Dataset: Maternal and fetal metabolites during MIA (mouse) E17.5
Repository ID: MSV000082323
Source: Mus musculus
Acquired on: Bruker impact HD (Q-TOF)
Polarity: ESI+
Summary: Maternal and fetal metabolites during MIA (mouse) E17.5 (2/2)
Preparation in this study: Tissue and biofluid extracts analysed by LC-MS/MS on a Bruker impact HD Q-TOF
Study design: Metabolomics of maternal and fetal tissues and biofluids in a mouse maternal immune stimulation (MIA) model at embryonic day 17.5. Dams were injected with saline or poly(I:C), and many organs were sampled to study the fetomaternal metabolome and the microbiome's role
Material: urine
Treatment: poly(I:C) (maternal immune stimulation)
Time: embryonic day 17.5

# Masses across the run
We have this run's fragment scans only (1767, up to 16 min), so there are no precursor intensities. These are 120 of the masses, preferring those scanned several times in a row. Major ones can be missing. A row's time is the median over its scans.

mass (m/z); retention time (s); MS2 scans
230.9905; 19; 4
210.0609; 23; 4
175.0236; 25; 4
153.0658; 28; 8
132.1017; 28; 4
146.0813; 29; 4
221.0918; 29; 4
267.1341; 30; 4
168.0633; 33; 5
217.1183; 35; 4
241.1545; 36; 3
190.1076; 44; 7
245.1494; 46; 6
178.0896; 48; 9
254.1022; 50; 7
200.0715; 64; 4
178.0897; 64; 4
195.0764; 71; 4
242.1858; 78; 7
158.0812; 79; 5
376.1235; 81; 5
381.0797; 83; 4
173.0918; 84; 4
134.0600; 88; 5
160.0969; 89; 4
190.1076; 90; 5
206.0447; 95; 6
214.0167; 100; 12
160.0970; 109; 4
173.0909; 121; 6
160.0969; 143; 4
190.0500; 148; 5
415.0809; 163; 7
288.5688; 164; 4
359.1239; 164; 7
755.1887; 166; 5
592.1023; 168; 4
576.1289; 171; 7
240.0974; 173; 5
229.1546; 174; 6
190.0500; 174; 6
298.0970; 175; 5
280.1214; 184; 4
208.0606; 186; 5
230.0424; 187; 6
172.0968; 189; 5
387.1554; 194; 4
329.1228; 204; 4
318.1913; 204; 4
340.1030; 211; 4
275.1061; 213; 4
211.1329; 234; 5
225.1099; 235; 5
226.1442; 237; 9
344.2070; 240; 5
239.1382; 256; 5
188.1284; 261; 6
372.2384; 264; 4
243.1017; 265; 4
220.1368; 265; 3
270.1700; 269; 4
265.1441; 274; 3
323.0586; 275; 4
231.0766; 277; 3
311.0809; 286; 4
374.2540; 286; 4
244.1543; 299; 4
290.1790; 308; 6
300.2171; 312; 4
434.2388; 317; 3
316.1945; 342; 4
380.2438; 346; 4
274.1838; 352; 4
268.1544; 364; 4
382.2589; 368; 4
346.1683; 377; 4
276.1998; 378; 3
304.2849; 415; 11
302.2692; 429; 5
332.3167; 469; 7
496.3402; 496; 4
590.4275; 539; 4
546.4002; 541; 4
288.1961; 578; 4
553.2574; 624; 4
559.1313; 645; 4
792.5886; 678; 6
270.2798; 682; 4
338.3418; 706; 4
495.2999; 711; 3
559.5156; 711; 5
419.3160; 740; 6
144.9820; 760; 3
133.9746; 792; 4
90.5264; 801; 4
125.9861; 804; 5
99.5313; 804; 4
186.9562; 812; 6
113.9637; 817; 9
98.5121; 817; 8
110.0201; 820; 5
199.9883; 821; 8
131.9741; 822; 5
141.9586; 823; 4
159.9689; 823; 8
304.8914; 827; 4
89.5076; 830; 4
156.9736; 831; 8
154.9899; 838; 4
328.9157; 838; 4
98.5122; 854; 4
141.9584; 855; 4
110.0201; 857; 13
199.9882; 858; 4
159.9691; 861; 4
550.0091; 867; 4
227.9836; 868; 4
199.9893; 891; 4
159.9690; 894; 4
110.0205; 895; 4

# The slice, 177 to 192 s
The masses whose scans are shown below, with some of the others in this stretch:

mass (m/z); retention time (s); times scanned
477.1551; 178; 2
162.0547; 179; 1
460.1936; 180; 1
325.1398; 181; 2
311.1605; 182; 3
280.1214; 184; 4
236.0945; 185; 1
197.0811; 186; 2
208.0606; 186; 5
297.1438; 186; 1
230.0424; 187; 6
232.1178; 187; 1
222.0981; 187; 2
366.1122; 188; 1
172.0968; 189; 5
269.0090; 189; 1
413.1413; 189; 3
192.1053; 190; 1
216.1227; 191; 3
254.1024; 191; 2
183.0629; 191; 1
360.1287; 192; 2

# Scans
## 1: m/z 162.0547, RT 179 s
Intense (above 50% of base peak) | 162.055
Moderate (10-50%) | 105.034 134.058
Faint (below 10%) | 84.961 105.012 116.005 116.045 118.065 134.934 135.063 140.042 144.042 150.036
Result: Tentatively Hippuric acid, O=C(O)CNC(=O)c1ccccc1 (C9H9NO3, [M+H-H2O]+). Another ion of the same compound would help confirm this. Estimated probability 0.53.
Peak assignments:
- 105.034 C7H5O+ (loss of C2H3NO)
- 162.055 C9H8NO2+ (precursor)

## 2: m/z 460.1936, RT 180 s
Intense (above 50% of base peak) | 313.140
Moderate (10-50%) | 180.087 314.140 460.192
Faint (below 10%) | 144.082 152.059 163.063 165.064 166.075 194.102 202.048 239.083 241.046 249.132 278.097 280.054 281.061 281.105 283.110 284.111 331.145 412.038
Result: [M+H]+ of C20H25N7O6, probably 5-methyltetrahydrofolic acid, CN1c2c(nc(N)[nH]c2=O)NCC1CNc1ccc(C(=O)NC(CCC(=O)O)C(=O)O)cc1. Estimated probability 0.74. Likely class: Pteridines and derivatives.
Candidates for C20H25N7O6 [M+H]+, with the chance of each:
- 5-methyltetrahydrofolic acid, CN1c2c(nc(N)[nH]c2=O)NCC1CNc1ccc(C(=O)NC(CCC(=O)O)C(=O)O)cc1 0.74
- none of these 0.26
Peak assignments:
- 194.102 C7H16NO5+
- 460.192 C20H26N7O6+ (precursor)

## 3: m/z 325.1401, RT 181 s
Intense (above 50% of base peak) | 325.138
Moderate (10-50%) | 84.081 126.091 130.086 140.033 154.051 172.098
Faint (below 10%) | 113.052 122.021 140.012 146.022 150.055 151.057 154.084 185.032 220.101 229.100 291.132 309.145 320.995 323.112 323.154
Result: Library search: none. Ranked ion formulas (unconfirmed): C15H21N2O6+ 0.30. Small ions: 84.081 C5H10N+. Possible markers: 84.081 (lysine or pipecolate immonium).

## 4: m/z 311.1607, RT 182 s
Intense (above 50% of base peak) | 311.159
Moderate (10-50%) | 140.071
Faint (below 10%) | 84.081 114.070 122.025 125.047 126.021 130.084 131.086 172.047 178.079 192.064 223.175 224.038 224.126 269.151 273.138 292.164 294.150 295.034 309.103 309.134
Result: Ion formula probably C15H23N2O5+. This spectrum alone may not be enough to confirm it. Estimated probability 0.51.
Peak assignments:
- 84.081 C5H10N+
- 140.071 C7H10NO2+
- 269.151 C13H21N2O4+ (loss of C2H2O)
- 311.159 C15H23N2O5+ (precursor)

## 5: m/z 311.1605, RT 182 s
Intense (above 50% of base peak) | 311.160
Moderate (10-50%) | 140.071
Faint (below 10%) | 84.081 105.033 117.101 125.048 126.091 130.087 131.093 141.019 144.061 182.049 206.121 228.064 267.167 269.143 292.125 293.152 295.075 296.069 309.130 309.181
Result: Ion formula probably C15H23N2O5+. Estimated probability 0.70.
Peak assignments:
- 84.081 C5H10N+
- 105.033 C7H5O+
- 126.091 C7H12NO+
- 130.087 C6H12NO2+
- 140.071 C7H10NO2+
- 141.019 C6H5O4+
- 293.152 C15H21N2O4+ (loss of H2O)
- 311.160 C15H23N2O5+ (precursor)

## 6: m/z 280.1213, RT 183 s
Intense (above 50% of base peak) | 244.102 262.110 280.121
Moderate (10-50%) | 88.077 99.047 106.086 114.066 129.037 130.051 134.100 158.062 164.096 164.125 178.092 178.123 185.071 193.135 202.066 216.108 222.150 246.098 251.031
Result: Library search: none. Ranked ion formulas (unconfirmed): C11H22NO5S+ 0.25. Mass differences fit H2O to 262.110. Small ions: 106.086 C4H12NO2+.

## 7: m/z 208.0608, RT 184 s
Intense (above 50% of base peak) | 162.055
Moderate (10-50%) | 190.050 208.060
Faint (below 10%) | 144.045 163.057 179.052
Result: The ion is C10H10NO4+. Estimated probability 1.00.
Peak assignments:
- 144.045 C9H6NO+ (loss of CH2O2 + H2O)
- 162.055 C9H8NO2+ (loss of CH2O2)
- 190.050 C10H8NO3+ (loss of H2O)
- 208.060 C10H10NO4+ (precursor)

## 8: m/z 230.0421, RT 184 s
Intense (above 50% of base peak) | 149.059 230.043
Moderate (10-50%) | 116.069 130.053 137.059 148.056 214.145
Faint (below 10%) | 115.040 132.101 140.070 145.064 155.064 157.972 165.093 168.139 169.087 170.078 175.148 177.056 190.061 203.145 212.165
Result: C10H9NNaO4+; most likely C10H9NO4 as [M+Na]+. No structure assigned. Another ion of the same compound would help confirm this. Estimated probability 0.91.
Peak assignments:
- 115.040 C5H7O3+
- 137.059 C8H9O2+ (loss of C2NNaO2)
- 149.059 C9H9O2+ (loss of CNNaO2)
- 230.043 C10H9NNaO4+ (precursor)

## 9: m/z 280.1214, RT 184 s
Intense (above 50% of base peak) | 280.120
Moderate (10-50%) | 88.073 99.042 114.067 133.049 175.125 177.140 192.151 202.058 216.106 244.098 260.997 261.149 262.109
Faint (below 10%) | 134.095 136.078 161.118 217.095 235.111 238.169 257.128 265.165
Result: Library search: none. Formula: undetermined. Mass differences fit H2O to 262.109, CH2O2 + H2O to 216.106.

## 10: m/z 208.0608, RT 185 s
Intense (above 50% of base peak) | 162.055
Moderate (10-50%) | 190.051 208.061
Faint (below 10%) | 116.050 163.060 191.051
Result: Comes out with scan 8, and together they fit one molecule, C10H9NO4, as [M+Na]+ there and [M+H]+ here. The ion is then C10H10NO4+.
Peak assignments:
- 162.055 C9H8NO2+ (loss of CH2O2)
- 190.051 C10H8NO3+ (loss of H2O)
- 208.061 C10H10NO4+ (precursor)

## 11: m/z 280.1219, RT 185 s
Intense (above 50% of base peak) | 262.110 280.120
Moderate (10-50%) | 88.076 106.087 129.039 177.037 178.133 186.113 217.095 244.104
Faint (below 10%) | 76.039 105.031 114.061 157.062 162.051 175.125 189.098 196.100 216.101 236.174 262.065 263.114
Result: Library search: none. Formula: undetermined. Mass differences fit H2O to 262.110. Small ions: 106.087 C4H12NO2+, 88.076 C4H10NO+, 76.039 C2H6NO2+.

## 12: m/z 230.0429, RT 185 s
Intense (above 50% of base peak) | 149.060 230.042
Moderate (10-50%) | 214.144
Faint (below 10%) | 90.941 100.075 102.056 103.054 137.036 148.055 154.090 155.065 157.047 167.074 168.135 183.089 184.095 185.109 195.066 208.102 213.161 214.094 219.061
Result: C10H9NNaO4+; most likely C10H9NO4 as [M+Na]+. No structure assigned. Another ion of the same compound would help confirm this. Estimated probability 0.90.
Peak assignments:
- 103.054 C8H7+
- 149.060 C9H9O2+ (loss of CNNaO2)
- 230.042 C10H9NNaO4+ (precursor)

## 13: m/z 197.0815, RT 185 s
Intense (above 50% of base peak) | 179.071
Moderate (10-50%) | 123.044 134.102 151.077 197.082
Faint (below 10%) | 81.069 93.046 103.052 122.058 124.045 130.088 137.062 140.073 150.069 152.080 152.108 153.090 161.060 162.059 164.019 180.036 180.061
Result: C10H13O4+; most likely C10H12O4 as [M+H]+. No structure assigned. Estimated probability 0.87.
Peak assignments:
- 81.069 C6H9+
- 123.044 C7H7O2+ (loss of C3H6O2)
- 151.077 C9H11O2+ (loss of CH2O2)
- 153.090 C9H13O2+ (loss of CO2)
- 161.060 C10H9O2+ (loss of 2 H2O)
- 179.071 C10H11O3+ (loss of H2O)
- 197.082 C10H13O4+ (precursor)

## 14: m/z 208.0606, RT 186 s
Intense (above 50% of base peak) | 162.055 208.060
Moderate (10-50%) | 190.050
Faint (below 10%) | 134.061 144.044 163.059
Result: Elutes with scan 8, and the two masses fit one molecule, C10H9NO4, as [M+Na]+ there and [M+H]+ here. So this ion is probably C10H10NO4+.
Peak assignments:
- 134.061 C8H8NO+ (loss of C2H2O3)
- 144.044 C9H6NO+ (loss of CH2O2 + H2O)
- 162.055 C9H8NO2+ (loss of CH2O2)
- 190.050 C10H8NO3+ (loss of H2O)
- 208.060 C10H10NO4+ (precursor)

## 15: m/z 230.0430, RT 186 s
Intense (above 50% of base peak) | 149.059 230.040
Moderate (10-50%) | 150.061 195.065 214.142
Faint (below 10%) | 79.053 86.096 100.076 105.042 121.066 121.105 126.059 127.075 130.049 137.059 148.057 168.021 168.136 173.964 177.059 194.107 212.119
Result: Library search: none. Ranked ion formulas (unconfirmed): C5H13NO7P+ 0.09. Small ions: 121.066 C8H9O+.

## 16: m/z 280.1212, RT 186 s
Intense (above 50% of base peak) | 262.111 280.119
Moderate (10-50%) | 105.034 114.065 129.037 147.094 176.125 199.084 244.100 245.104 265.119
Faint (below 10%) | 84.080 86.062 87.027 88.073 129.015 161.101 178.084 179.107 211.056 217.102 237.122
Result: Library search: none. Ranked ion formulas (unconfirmed): C11H22NO5S+ 0.22. Mass differences fit H2O to 262.111, 2 H2O to 244.100. Small ions: 84.080 C5H10N+.

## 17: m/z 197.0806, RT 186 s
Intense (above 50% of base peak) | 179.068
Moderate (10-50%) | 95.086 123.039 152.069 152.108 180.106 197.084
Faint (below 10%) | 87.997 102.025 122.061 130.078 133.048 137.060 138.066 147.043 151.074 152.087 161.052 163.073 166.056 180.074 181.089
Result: C10H13O4+; most likely C10H12O4 as [M+H]+. No structure assigned.

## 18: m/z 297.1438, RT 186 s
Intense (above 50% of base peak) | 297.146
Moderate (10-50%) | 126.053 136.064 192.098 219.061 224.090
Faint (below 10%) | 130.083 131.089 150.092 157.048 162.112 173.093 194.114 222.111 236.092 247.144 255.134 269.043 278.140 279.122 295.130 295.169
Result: Ion formula probably C14H21N2O5+. This spectrum alone may not be enough to confirm it.

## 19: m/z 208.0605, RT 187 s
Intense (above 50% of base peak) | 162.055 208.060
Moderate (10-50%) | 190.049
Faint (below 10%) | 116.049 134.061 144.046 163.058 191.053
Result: Appears at about the same time as scan 8, and the two masses fit one molecule, C10H9NO4, as [M+Na]+ there and [M+H]+ here. So this ion is probably C10H10NO4+.
Peak assignments:
- 144.046 C9H6NO+ (loss of CH2O2 + H2O)
- 162.055 C9H8NO2+ (loss of CH2O2)
- 190.049 C10H8NO3+ (loss of H2O)
- 208.060 C10H10NO4+ (precursor)

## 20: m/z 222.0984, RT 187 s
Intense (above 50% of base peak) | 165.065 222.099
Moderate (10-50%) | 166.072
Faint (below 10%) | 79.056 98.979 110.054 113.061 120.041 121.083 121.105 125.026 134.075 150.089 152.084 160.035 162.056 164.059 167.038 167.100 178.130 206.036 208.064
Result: C9H12N5O2+; most likely C9H11N5O2 as [M+H]+. No structure assigned. Estimated probability 0.82.
Peak assignments:
- 165.065 C8H9N2O2+ (loss of CH3N3)
- 222.099 C9H12N5O2+ (precursor)

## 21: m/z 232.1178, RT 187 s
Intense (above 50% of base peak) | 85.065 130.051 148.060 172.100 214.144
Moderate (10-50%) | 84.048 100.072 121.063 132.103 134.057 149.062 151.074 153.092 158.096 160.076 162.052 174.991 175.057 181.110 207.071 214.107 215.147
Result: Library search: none. Formula: undetermined. Mass differences fit H2O to 214.107. Small ions: 132.103 C6H14NO2+.

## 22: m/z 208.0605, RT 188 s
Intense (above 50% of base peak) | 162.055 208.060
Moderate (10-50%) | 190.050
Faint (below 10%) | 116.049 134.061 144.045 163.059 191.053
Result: Appears at about the same time as scan 8, and the two masses fit one molecule, C10H9NO4, as [M+Na]+ there and [M+H]+ here. That would make the ion C10H10NO4+.
Peak assignments:
- 144.045 C9H6NO+ (loss of CH2O2 + H2O)
- 162.055 C9H8NO2+ (loss of CH2O2)
- 190.050 C10H8NO3+ (loss of H2O)
- 208.060 C10H10NO4+ (precursor)

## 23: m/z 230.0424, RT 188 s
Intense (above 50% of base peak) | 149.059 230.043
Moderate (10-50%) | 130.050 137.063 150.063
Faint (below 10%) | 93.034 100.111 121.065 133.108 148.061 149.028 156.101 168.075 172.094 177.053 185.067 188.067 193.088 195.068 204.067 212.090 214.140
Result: C10H9NNaO4+; most likely C10H9NO4 as [M+Na]+. No structure assigned. Another ion of the same compound would help confirm this. Estimated probability 0.82.
Peak assignments:
- 121.065 C8H9O+
- 149.059 C9H9O2+ (loss of CNNaO2)
- 230.043 C10H9NNaO4+ (precursor)

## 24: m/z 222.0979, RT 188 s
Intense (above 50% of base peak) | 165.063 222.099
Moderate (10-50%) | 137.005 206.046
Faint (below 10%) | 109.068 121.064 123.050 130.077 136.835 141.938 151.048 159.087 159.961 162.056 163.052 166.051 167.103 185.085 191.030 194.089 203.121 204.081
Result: C9H12N5O2+; most likely C9H11N5O2 as [M+H]+. No structure assigned. This scan alone may not settle the call. Estimated probability 0.77.

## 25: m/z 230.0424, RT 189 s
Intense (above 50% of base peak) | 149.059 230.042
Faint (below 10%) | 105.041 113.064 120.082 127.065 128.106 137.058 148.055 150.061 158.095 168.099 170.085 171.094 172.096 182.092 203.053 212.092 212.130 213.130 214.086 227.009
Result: C10H9NNaO4+; most likely C10H9NO4 as [M+Na]+. No structure assigned. Another ion of the same compound would help confirm this. Estimated probability 0.81.
Peak assignments:
- 149.059 C9H9O2+ (loss of CNNaO2)
- 230.042 C10H9NNaO4+ (precursor)

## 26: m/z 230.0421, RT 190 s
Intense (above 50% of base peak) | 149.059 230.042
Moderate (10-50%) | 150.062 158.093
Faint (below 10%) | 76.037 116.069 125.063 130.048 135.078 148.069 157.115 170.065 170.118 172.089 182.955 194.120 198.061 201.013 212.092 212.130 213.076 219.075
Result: Ion formula probably C10H9NNaO4+. Another ion of the same compound would help confirm this. Estimated probability 0.68.
Peak assignments:
- 149.059 C9H9O2+ (loss of CNNaO2)
- 230.042 C10H9NNaO4+ (precursor)

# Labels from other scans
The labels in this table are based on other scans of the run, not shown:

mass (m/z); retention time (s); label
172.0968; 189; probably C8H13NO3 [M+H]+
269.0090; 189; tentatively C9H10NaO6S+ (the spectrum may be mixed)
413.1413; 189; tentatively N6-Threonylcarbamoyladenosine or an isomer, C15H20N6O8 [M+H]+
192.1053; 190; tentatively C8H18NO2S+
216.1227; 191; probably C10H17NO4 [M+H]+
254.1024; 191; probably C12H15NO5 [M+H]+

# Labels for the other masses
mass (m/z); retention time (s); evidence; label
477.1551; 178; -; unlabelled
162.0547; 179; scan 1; tentatively Hippuric acid, C9H9NO3 [M+H-H2O]+
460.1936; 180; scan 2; likely 5-methyltetrahydrofolic acid, C20H25N7O6 [M+H]+
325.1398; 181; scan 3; unlabelled
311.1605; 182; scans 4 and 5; tentatively C15H23N2O5+
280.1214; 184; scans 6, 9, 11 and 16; unlabelled
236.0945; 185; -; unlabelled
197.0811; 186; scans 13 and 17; probably C10H12O4 [M+H]+
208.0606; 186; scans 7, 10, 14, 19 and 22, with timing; probably [M+H]+ of the molecule that gives 230.0424 (C10H9NO4)
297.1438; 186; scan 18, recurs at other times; tentatively C14H21N2O5+ (perhaps background, or a peak's tail)
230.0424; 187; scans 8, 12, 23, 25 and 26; probably C10H9NO4 [M+Na]+
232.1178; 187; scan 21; unlabelled
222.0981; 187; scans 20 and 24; probably C9H11N5O2 [M+H]+
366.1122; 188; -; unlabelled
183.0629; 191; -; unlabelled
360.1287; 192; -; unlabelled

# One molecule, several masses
- At 187 s, 2 masses probably come from one molecule, C10H9NO4: 230.0424 [M+Na]+ and 208.0606 [M+H]+.